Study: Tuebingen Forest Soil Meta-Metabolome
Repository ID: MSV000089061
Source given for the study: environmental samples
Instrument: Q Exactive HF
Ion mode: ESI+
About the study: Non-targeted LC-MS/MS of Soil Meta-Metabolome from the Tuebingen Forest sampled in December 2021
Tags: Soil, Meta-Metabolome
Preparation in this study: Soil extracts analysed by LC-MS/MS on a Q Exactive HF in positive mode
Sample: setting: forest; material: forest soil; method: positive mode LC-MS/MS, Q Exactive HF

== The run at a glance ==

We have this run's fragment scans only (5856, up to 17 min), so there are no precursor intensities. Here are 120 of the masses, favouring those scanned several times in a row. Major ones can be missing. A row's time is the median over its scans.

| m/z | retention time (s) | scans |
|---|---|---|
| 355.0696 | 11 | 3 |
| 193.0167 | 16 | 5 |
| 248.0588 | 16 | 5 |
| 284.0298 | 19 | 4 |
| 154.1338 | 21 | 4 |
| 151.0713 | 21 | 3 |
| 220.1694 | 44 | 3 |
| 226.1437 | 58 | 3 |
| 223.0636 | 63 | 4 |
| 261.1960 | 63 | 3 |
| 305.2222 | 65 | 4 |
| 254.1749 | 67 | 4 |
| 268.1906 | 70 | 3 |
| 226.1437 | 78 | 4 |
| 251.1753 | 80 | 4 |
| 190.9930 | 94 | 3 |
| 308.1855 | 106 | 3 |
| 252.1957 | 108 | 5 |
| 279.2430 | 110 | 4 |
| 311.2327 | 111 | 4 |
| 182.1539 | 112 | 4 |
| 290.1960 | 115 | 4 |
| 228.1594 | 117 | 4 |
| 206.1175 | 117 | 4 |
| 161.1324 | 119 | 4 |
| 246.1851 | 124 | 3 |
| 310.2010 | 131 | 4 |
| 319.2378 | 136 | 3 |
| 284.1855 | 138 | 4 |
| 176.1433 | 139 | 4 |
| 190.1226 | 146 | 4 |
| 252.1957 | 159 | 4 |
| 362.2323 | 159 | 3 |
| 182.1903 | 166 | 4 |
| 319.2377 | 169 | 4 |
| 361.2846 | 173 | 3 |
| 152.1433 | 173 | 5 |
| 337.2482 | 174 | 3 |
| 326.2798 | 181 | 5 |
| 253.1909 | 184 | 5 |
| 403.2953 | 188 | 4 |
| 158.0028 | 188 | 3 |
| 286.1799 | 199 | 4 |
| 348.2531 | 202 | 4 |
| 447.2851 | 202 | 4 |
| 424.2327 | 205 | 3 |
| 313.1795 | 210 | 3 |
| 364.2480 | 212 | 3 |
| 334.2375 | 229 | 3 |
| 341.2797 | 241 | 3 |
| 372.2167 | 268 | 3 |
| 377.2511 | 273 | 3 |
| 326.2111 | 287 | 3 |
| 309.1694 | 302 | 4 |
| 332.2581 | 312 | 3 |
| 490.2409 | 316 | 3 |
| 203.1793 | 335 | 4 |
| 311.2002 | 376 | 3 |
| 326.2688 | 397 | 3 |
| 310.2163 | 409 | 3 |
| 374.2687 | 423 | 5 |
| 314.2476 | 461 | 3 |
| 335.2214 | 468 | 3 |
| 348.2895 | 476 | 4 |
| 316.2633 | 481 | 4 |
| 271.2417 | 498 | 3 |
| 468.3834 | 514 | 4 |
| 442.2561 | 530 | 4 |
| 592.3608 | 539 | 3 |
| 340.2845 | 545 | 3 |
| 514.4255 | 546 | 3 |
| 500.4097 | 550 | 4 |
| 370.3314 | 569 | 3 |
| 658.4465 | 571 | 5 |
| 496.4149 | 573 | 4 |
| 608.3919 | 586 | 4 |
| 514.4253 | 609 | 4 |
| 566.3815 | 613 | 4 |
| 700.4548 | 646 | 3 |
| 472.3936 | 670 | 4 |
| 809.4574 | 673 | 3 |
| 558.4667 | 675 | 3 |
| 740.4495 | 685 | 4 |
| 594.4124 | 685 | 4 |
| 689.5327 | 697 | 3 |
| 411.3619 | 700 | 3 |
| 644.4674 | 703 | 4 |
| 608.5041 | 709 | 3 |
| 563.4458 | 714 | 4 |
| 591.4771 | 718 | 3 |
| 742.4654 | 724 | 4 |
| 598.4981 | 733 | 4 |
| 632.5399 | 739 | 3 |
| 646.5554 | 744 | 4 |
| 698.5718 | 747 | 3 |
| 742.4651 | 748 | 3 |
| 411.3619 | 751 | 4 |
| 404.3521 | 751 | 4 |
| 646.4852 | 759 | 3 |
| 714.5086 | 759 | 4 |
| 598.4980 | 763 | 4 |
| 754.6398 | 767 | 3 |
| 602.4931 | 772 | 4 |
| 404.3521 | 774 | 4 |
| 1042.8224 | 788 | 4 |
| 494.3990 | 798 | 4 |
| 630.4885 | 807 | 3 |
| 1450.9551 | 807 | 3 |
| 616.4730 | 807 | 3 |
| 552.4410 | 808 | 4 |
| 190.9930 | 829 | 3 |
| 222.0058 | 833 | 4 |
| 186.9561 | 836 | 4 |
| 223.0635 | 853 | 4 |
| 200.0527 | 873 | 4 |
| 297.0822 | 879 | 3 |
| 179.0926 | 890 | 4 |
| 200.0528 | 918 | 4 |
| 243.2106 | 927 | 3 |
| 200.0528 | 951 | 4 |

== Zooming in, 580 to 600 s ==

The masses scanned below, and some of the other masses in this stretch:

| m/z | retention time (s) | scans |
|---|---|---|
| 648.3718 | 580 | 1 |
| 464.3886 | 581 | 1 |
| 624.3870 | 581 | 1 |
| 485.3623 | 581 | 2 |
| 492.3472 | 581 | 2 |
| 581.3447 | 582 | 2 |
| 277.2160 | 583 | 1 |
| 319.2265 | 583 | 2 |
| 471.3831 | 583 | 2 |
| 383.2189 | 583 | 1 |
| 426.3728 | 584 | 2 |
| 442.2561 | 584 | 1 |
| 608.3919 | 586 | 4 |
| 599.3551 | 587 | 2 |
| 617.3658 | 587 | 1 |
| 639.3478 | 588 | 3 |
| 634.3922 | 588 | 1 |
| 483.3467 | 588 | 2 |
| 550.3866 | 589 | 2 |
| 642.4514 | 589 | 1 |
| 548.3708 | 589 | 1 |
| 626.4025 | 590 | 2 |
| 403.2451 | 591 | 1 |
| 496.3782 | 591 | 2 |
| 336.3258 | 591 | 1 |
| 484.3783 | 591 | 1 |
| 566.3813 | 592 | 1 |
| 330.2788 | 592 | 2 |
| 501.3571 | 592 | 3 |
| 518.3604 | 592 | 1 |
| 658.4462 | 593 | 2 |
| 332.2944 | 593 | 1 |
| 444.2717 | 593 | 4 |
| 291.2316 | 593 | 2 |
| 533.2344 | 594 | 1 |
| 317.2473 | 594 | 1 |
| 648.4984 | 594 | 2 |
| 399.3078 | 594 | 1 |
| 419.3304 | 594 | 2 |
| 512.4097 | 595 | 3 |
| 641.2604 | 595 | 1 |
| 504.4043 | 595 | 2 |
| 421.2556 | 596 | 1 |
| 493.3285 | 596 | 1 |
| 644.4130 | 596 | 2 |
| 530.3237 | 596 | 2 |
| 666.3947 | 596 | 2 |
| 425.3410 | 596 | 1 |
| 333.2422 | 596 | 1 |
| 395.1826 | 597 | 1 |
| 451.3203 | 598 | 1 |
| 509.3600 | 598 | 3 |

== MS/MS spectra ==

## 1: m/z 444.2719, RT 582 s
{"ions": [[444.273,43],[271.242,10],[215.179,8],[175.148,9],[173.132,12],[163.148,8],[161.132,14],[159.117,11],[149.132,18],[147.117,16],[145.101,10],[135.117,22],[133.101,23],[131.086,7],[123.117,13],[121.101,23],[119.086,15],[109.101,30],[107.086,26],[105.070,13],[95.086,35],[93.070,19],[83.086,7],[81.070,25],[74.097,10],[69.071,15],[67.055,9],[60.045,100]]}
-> Tentative composition C24H39NNaO5+. Another ion of the same compound would help confirm this. Estimated probability 0.83.
Peaks:
- m/z 444.273 C24H39NNaO5+ (precursor)
- m/z 271.242 C20H31+
- m/z 215.179 C16H23+
- m/z 175.148 C13H19+
- m/z 163.148 C12H19+
- m/z 119.086 C9H11+
- m/z 109.101 C8H13+
- m/z 107.086 C8H11+
- m/z 105.070 C8H9+
- m/z 95.086 C7H11+
- m/z 93.070 C7H9+
- m/z 83.086 C6H11+
- m/z 81.070 C6H9+
- m/z 74.097 C4H12N+
- m/z 69.071 C5H9+
- m/z 67.055 C5H7+
- m/z 60.045 C2H6NO+

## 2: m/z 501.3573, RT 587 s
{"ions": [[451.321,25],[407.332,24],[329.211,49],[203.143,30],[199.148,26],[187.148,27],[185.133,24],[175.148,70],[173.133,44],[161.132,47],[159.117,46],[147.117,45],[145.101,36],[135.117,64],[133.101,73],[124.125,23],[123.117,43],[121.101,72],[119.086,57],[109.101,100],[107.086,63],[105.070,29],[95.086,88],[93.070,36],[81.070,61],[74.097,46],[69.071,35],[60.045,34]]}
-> Likely formula C31H48O5 ([M+H]+, ion C31H49O5+). Estimated probability 0.74.
Peaks:
- m/z 451.321 C30H43O3+
- m/z 407.332 C29H43O+
- m/z 329.211 C21H29O3+
- m/z 203.143 C14H19O+
- m/z 199.148 C15H19+
- m/z 187.148 C14H19+
- m/z 175.148 C13H19+
- m/z 119.086 C9H11+
- m/z 109.101 C8H13+
- m/z 107.086 C8H11+
- m/z 105.070 C8H9+
- m/z 95.086 C7H11+
- m/z 93.070 C7H9+
- m/z 81.070 C6H9+
- m/z 69.071 C5H9+

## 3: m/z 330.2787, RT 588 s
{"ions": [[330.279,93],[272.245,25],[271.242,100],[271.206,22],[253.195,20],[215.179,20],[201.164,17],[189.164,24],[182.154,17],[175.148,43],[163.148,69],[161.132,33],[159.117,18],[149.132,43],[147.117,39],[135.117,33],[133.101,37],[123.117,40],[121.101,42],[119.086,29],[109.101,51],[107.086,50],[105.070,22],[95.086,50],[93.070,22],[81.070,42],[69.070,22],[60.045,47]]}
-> Ion formula C22H36NO+; adduct and structure open. Estimated probability 0.97. Class: Prenol lipids.
Peaks:
- m/z 330.279 C22H36NO+ (precursor)
- m/z 271.242 C20H31+
- m/z 271.206 C19H27O+
- m/z 253.195 C19H25+
- m/z 215.179 C16H23+
- m/z 201.164 C15H21+
- m/z 189.164 C14H21+
- m/z 182.154 C11H20NO+
- m/z 175.148 C13H19+
- m/z 163.148 C12H19+
- m/z 119.086 C9H11+
- m/z 109.101 C8H13+
- m/z 107.086 C8H11+
- m/z 105.070 C8H9+
- m/z 95.086 C7H11+
- m/z 93.070 C7H9+
- m/z 81.070 C6H9+
- m/z 69.070 C5H9+
- m/z 60.045 C2H6NO+

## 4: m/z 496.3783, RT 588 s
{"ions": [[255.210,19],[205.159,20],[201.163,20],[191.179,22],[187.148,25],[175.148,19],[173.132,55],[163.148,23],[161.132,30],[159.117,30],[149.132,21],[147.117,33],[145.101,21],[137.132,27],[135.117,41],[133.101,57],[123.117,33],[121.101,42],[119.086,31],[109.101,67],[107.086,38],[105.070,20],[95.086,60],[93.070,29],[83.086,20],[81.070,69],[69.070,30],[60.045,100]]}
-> Ion formula C32H50NO3+; adduct and structure open. Estimated probability 1.00. Class: Prenol lipids.
Peaks:
- m/z 255.210 C19H27+
- m/z 205.159 C14H21O+
- m/z 201.163 C15H21+
- m/z 191.179 C14H23+
- m/z 187.148 C14H19+
- m/z 175.148 C13H19+
- m/z 163.148 C12H19+
- m/z 137.132 C10H17+
- m/z 119.086 C9H11+
- m/z 109.101 C8H13+
- m/z 107.086 C8H11+
- m/z 105.070 C8H9+
- m/z 95.086 C7H11+
- m/z 93.070 C7H9+
- m/z 83.086 C6H11+
- m/z 81.070 C6H9+
- m/z 69.070 C5H9+
- m/z 60.045 C2H6NO+

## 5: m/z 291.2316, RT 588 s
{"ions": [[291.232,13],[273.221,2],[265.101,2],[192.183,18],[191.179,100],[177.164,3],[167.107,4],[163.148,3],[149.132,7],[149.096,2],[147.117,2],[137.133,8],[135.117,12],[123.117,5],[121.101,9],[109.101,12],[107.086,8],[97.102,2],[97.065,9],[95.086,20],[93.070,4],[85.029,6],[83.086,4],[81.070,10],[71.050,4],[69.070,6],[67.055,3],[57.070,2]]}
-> Ion formula C19H31O2+; adduct and structure open. Estimated probability 0.99.
Peaks:
- m/z 291.232 C19H31O2+ (precursor)
- m/z 191.179 C14H23+
- m/z 167.107 C10H15O2+
- m/z 137.133 C10H17+
- m/z 109.101 C8H13+
- m/z 107.086 C8H11+
- m/z 97.065 C6H9O+
- m/z 95.086 C7H11+
- m/z 85.029 C4H5O2+
- m/z 83.086 C6H11+
- m/z 81.070 C6H9+
- m/z 71.050 C4H7O+
- m/z 69.070 C5H9+

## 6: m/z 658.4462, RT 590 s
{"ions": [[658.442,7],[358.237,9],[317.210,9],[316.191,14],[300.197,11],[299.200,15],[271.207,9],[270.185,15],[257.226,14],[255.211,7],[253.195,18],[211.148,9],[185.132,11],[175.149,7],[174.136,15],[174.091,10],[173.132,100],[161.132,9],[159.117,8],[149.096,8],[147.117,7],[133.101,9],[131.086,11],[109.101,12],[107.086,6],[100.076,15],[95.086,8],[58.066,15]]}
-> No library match. Ranked ion formulas (unconfirmed): C42H60NO5+ 0.55. Assuming C42H60NO5+: peaks explained: 358.237 C22H32NO3+, 316.191 C19H26NO3+, 300.197 C19H26NO2+, 299.200 C20H27O2+, 271.207 C19H27O+, 270.185 C18H24NO+, 257.226 C19H29+, 255.211 C19H27+, 253.195 C19H25+, 211.148 C16H19+, 175.149 C13H19+, 174.091 C11H12NO+, 149.096 C10H13O+, 109.101 C8H13+, 107.086 C8H11+, 100.076 C5H10NO+, 95.086 C7H11+, 58.066 C3H8N+.

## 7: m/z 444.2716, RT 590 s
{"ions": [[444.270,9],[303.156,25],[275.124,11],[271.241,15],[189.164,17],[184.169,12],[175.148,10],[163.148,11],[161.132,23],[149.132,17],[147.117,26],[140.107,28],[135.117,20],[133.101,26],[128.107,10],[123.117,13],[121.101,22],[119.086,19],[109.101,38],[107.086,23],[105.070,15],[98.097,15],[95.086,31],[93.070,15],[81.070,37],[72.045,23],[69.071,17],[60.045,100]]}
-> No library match. No confident formula. Fragments with one fitting formula: 163.148 C12H19+, 140.107 C8H14NO+, 128.107 C7H14NO+, 119.086 C9H11+, 109.101 C8H13+, 107.086 C8H11+, 105.070 C8H9+, 98.097 C6H12N+, 95.086 C7H11+, 93.070 C7H9+, 81.070 C6H9+.

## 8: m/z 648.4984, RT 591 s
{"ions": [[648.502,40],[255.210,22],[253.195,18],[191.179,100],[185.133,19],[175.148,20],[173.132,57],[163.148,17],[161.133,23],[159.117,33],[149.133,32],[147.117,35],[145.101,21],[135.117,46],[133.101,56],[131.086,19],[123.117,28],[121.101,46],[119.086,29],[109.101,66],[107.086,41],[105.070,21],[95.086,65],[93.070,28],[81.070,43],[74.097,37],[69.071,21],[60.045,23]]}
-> Ion formula C42H66NO4+; adduct and structure open. Estimated probability 0.94.
Peaks:
- m/z 648.502 C42H66NO4+ (precursor)
- m/z 255.210 C19H27+
- m/z 253.195 C19H25+
- m/z 191.179 C14H23+
- m/z 175.148 C13H19+
- m/z 163.148 C12H19+
- m/z 119.086 C9H11+
- m/z 109.101 C8H13+
- m/z 107.086 C8H11+
- m/z 105.070 C8H9+
- m/z 95.086 C7H11+
- m/z 93.070 C7H9+
- m/z 81.070 C6H9+
- m/z 69.071 C5H9+

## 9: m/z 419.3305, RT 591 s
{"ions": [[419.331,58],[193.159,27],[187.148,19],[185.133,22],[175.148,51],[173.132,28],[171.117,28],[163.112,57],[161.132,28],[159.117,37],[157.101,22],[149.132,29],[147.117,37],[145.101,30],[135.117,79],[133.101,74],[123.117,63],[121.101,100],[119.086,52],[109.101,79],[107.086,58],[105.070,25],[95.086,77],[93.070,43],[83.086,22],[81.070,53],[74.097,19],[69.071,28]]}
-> Tentative composition C30H43O+. Estimated probability 0.76.
Peaks:
- m/z 419.331 C30H43O+ (precursor)
- m/z 193.159 C13H21O+
- m/z 187.148 C14H19+
- m/z 175.148 C13H19+
- m/z 163.112 C11H15O+
- m/z 119.086 C9H11+
- m/z 109.101 C8H13+
- m/z 107.086 C8H11+
- m/z 105.070 C8H9+
- m/z 95.086 C7H11+
- m/z 93.070 C7H9+
- m/z 83.086 C6H11+
- m/z 81.070 C6H9+
- m/z 69.071 C5H9+

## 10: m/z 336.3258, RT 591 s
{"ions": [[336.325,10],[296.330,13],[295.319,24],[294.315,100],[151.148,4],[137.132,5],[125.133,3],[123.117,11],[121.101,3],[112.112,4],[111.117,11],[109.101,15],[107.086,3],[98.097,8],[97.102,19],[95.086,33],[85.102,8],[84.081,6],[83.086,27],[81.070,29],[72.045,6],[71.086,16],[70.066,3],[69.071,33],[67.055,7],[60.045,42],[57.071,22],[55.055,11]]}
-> Likely formula C22H41NO ([M+H]+, ion C22H42NO+). Estimated probability 0.77.
Peaks:
- m/z 336.325 C22H42NO+ (precursor)
- m/z 294.315 C20H40N+
- m/z 151.148 C11H19+
- m/z 137.132 C10H17+
- m/z 111.117 C8H15+
- m/z 109.101 C8H13+
- m/z 98.097 C6H12N+
- m/z 97.102 C7H13+
- m/z 95.086 C7H11+
- m/z 85.102 C6H13+
- m/z 84.081 C5H10N+
- m/z 83.086 C6H11+
- m/z 81.070 C6H9+
- m/z 72.045 C3H6NO+
- m/z 71.086 C5H11+
- m/z 69.071 C5H9+
- m/z 67.055 C5H7+
- m/z 60.045 C2H6NO+
- m/z 57.071 C4H9+
- m/z 55.055 C4H7+

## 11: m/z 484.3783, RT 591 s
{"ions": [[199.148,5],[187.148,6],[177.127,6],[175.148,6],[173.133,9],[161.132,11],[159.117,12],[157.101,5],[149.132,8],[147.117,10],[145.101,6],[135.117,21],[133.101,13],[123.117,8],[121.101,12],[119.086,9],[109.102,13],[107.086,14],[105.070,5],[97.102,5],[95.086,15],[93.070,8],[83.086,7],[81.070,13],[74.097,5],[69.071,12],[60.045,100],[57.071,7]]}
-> Ion formula C31H50NO3+; adduct and structure open. Estimated probability 0.99. Class: Prenol lipids.
Peaks:
- m/z 199.148 C15H19+
- m/z 187.148 C14H19+
- m/z 177.127 C12H17O+
- m/z 175.148 C13H19+
- m/z 119.086 C9H11+
- m/z 109.102 C8H13+
- m/z 107.086 C8H11+
- m/z 105.070 C8H9+
- m/z 97.102 C7H13+
- m/z 95.086 C7H11+
- m/z 93.070 C7H9+
- m/z 83.086 C6H11+
- m/z 81.070 C6H9+
- m/z 74.097 C4H12N+
- m/z 69.071 C5H9+
- m/z 60.045 C2H6NO+
- m/z 57.071 C4H9+

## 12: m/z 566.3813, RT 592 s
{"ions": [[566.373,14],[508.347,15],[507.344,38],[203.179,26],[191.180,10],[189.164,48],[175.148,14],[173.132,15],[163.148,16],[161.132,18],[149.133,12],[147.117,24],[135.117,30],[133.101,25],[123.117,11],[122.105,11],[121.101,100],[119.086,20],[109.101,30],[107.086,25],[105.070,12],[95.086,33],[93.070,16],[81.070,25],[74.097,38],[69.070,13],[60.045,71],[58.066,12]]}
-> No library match. No confident formula. Fragments with one fitting formula: 163.148 C12H19+, 119.086 C9H11+, 109.101 C8H13+, 107.086 C8H11+, 105.070 C8H9+, 95.086 C7H11+, 93.070 C7H9+, 81.070 C6H9+.

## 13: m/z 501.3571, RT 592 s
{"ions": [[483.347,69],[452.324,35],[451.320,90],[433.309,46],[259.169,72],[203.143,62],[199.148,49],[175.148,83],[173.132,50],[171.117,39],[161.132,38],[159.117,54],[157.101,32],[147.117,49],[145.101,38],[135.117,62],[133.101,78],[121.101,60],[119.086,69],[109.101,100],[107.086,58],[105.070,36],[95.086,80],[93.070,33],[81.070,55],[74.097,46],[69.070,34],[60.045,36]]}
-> Likely formula C31H48O5 ([M+H]+, ion C31H49O5+). Estimated probability 0.84. Class: Prenol lipids.
Peaks:
- m/z 483.347 C31H47O4+
- m/z 451.320 C30H43O3+
- m/z 433.309 C30H41O2+
- m/z 259.169 C17H23O2+
- m/z 203.143 C14H19O+
- m/z 199.148 C15H19+
- m/z 175.148 C13H19+
- m/z 119.086 C9H11+
- m/z 109.101 C8H13+
- m/z 107.086 C8H11+
- m/z 105.070 C8H9+
- m/z 95.086 C7H11+
- m/z 93.070 C7H9+
- m/z 81.070 C6H9+
- m/z 69.070 C5H9+

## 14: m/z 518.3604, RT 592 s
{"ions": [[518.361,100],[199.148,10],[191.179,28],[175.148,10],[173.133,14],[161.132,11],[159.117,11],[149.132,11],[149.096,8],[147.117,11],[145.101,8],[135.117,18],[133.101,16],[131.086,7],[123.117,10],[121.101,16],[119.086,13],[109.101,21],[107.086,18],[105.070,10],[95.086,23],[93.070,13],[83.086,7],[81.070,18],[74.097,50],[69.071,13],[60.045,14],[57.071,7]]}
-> Ion formula C32H49NNaO3+; adduct and structure open. Another ion of the same compound would help confirm this. Estimated probability 0.97.
Peaks:
- m/z 518.361 C32H49NNaO3+ (precursor)
- m/z 199.148 C15H19+
- m/z 191.179 C14H23+
- m/z 175.148 C13H19+
- m/z 149.096 C10H13O+
- m/z 119.086 C9H11+
- m/z 109.101 C8H13+
- m/z 107.086 C8H11+
- m/z 105.070 C8H9+
- m/z 95.086 C7H11+
- m/z 93.070 C7H9+
- m/z 83.086 C6H11+
- m/z 81.070 C6H9+
- m/z 74.097 C4H12N+
- m/z 69.071 C5H9+
- m/z 60.045 C2H6NO+
- m/z 57.071 C4H9+

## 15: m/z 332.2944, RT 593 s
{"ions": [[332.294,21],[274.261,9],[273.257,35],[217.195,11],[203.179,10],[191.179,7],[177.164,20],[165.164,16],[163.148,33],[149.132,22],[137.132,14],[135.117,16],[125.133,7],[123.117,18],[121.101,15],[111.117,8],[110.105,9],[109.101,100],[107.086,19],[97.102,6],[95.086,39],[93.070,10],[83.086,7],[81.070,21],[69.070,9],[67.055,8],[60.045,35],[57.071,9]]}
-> Ion formula C22H38NO+; adduct and structure open. Estimated probability 1.00.
Peaks:
- m/z 332.294 C22H38NO+ (precursor)
- m/z 273.257 C20H33+
- m/z 217.195 C16H25+
- m/z 203.179 C15H23+
- m/z 191.179 C14H23+
- m/z 177.164 C13H21+
- m/z 165.164 C12H21+
- m/z 163.148 C12H19+
- m/z 137.132 C10H17+
- m/z 125.133 C9H17+
- m/z 111.117 C8H15+
- m/z 109.101 C8H13+
- m/z 107.086 C8H11+
- m/z 97.102 C7H13+
- m/z 95.086 C7H11+
- m/z 93.070 C7H9+
- m/z 83.086 C6H11+
- m/z 81.070 C6H9+
- m/z 69.070 C5H9+
- m/z 67.055 C5H7+
- m/z 60.045 C2H6NO+
- m/z 57.071 C4H9+

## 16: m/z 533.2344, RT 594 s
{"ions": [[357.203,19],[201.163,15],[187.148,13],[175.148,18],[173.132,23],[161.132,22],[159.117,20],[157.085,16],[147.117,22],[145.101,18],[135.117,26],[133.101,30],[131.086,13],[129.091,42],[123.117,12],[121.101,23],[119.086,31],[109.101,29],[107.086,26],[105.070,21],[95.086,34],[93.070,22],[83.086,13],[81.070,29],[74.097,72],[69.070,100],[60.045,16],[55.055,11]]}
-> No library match. No confident formula. Neutral losses: C6H8O6 to 357.203. Fragments with one fitting formula: 129.091 C7H13O2+, 119.086 C9H11+, 109.101 C8H13+, 107.086 C8H11+, 105.070 C8H9+, 95.086 C7H11+, 93.070 C7H9+, 83.086 C6H11+, 81.070 C6H9+, 74.097 C4H12N+.

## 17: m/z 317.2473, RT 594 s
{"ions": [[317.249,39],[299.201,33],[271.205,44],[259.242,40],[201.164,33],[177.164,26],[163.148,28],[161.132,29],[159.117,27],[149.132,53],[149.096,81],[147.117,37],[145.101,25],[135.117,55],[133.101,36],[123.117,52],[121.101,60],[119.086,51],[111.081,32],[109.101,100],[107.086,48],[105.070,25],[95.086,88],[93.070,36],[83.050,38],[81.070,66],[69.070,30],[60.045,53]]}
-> Likely formula C21H32O2 ([M+H]+, ion C21H33O2+). Estimated probability 0.82.
Peaks:
- m/z 317.249 C21H33O2+ (precursor)
- m/z 271.205 C19H27O+
- m/z 259.242 C19H31+
- m/z 201.164 C15H21+
- m/z 177.164 C13H21+
- m/z 163.148 C12H19+
- m/z 149.096 C10H13O+
- m/z 119.086 C9H11+
- m/z 111.081 C7H11O+
- m/z 109.101 C8H13+
- m/z 107.086 C8H11+
- m/z 105.070 C8H9+
- m/z 95.086 C7H11+
- m/z 93.070 C7H9+
- m/z 83.050 C5H7O+
- m/z 81.070 C6H9+
- m/z 69.070 C5H9+

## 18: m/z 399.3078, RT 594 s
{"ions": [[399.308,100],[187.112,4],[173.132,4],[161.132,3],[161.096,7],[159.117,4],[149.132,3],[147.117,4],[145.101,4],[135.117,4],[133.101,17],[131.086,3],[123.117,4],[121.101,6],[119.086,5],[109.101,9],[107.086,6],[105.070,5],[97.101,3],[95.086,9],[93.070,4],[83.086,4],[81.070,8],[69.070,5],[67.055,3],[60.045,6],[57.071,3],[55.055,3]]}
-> Likely formula C21H44O5 ([M+Na]+, ion C21H44NaO5+). Estimated probability 0.91. Class: Organooxygen compounds. Another ion of the same compound would help confirm this.
Peaks:
- m/z 399.308 C21H44NaO5+ (precursor)
- m/z 119.086 C9H11+
- m/z 109.101 C8H13+
- m/z 107.086 C8H11+
- m/z 105.070 C8H9+
- m/z 97.101 C7H13+
- m/z 95.086 C7H11+
- m/z 93.070 C7H9+
- m/z 83.086 C6H11+
- m/z 81.070 C6H9+
- m/z 69.070 C5H9+
- m/z 67.055 C5H7+
- m/z 57.071 C4H9+
- m/z 55.055 C4H7+

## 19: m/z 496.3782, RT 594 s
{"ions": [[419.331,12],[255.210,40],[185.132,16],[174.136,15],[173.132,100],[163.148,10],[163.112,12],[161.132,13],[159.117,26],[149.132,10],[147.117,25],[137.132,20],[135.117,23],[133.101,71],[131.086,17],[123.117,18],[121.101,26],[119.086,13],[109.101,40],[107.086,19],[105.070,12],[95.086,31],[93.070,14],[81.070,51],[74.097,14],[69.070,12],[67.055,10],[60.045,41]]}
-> Ion formula C32H50NO3+; adduct and structure open. Estimated probability 1.00. Class: Prenol lipids.
Peaks:
- m/z 419.331 C30H43O+
- m/z 255.210 C19H27+
- m/z 163.148 C12H19+
- m/z 163.112 C11H15O+
- m/z 137.132 C10H17+
- m/z 119.086 C9H11+
- m/z 109.101 C8H13+
- m/z 107.086 C8H11+
- m/z 105.070 C8H9+
- m/z 95.086 C7H11+
- m/z 93.070 C7H9+
- m/z 81.070 C6H9+
- m/z 74.097 C4H12N+
- m/z 69.070 C5H9+
- m/z 67.055 C5H7+
- m/z 60.045 C2H6NO+

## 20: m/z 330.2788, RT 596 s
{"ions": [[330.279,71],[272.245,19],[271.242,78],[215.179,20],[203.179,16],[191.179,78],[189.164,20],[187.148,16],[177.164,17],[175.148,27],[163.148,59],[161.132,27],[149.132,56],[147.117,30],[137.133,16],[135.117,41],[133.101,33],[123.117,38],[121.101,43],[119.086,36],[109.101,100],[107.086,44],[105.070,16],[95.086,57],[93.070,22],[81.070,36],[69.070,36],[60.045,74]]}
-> Ion formula C22H36NO+; adduct and structure open. Estimated probability 0.97. Class: Prenol lipids.
Peaks:
- m/z 330.279 C22H36NO+ (precursor)
- m/z 271.242 C20H31+
- m/z 215.179 C16H23+
- m/z 203.179 C15H23+
- m/z 191.179 C14H23+
- m/z 189.164 C14H21+
- m/z 187.148 C14H19+
- m/z 177.164 C13H21+
- m/z 175.148 C13H19+
- m/z 163.148 C12H19+
- m/z 137.133 C10H17+
- m/z 119.086 C9H11+
- m/z 109.101 C8H13+
- m/z 107.086 C8H11+
- m/z 105.070 C8H9+
- m/z 95.086 C7H11+
- m/z 93.070 C7H9+
- m/z 81.070 C6H9+
- m/z 69.070 C5H9+
- m/z 60.045 C2H6NO+

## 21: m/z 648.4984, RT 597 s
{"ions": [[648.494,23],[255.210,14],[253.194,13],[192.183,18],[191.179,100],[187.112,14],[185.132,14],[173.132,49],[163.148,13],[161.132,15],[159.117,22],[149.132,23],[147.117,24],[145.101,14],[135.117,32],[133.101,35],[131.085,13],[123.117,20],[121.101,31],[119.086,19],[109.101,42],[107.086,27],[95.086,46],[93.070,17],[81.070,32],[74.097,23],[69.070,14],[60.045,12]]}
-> Ion formula C42H66NO4+; adduct and structure open. Estimated probability 0.94.
Peaks:
- m/z 648.494 C42H66NO4+ (precursor)
- m/z 255.210 C19H27+
- m/z 253.194 C19H25+
- m/z 191.179 C14H23+
- m/z 187.112 C13H15O+
- m/z 163.148 C12H19+
- m/z 119.086 C9H11+
- m/z 109.101 C8H13+
- m/z 107.086 C8H11+
- m/z 95.086 C7H11+
- m/z 93.070 C7H9+
- m/z 81.070 C6H9+
- m/z 69.070 C5H9+

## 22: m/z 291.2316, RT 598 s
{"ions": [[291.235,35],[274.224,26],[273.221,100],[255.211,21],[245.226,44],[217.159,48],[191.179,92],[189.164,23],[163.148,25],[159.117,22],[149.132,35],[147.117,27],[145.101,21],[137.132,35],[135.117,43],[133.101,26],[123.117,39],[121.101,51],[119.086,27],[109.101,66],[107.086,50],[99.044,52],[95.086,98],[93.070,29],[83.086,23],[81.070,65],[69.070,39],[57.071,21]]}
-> Likely formula C19H30O2 ([M+H]+, ion C19H31O2+). Estimated probability 0.84.
Peaks:
- m/z 291.235 C19H31O2+ (precursor)
- m/z 273.221 C19H29O+
- m/z 255.211 C19H27+
- m/z 245.226 C18H29+
- m/z 217.159 C15H21O+
- m/z 191.179 C14H23+
- m/z 189.164 C14H21+
- m/z 163.148 C12H19+
- m/z 137.132 C10H17+
- m/z 119.086 C9H11+
- m/z 109.101 C8H13+
- m/z 107.086 C8H11+
- m/z 99.044 C5H7O2+
- m/z 95.086 C7H11+
- m/z 93.070 C7H9+
- m/z 83.086 C6H11+
- m/z 81.070 C6H9+
- m/z 69.070 C5H9+
- m/z 57.071 C4H9+

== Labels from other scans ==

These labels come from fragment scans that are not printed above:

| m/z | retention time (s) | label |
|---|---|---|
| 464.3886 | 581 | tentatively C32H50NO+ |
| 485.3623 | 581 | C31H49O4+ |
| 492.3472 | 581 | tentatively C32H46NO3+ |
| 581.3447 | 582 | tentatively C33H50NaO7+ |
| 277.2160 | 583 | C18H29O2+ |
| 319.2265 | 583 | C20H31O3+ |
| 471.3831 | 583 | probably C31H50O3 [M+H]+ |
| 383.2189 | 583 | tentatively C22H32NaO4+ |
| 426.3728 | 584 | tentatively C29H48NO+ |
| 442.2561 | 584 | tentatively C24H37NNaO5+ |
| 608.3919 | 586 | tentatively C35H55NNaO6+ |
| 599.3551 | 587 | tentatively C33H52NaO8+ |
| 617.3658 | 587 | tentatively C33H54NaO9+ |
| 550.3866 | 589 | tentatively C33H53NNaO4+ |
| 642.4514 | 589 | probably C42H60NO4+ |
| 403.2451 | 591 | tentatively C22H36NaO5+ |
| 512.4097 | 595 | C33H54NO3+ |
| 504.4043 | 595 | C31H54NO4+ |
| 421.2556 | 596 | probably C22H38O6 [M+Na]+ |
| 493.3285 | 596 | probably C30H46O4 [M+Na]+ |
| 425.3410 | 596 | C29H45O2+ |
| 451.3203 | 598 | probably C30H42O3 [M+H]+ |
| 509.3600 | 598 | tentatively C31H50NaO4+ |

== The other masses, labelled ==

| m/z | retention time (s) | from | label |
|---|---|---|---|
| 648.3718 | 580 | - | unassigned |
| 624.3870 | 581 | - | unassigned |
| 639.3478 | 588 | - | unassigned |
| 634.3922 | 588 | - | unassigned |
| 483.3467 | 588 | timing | probably [M+H-H2O]+ of the molecule that gives 501.3571 (C31H48O5) |
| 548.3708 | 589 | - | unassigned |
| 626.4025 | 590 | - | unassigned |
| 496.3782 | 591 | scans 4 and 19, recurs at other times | C32H50NO3+ (perhaps background, or a peak's tail) |
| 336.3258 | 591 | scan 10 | probably C22H41NO [M+H]+ |
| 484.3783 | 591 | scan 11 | C31H50NO3+ |
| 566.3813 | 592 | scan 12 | unassigned |
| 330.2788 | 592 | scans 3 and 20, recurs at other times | C22H36NO+ (perhaps background, or a peak's tail) |
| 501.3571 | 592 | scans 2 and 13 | probably C31H48O5 [M+H]+ |
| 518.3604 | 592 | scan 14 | probably C32H49NNaO3+ |
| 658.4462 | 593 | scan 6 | unassigned |
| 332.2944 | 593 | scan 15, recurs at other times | C22H38NO+ (perhaps background, or a peak's tail) |
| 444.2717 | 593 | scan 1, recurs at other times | tentatively C24H39NNaO5+ (perhaps background, or a peak's tail) |
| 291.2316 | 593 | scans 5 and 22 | probably C19H30O2 [M+H]+ |
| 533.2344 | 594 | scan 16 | unassigned |
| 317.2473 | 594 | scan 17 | probably C21H32O2 [M+H]+ |
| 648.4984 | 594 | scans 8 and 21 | C42H66NO4+ |
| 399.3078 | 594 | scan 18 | probably C21H44O5 [M+Na]+ |
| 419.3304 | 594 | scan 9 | tentatively C30H43O+ |
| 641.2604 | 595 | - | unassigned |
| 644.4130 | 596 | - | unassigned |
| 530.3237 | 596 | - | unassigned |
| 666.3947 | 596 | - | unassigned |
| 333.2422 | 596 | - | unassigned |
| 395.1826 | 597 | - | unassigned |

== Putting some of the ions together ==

- At 592 s, 2 masses probably come from one molecule, C31H48O5: 501.3571 [M+H]+ and 483.3467 [M+H-H2O]+.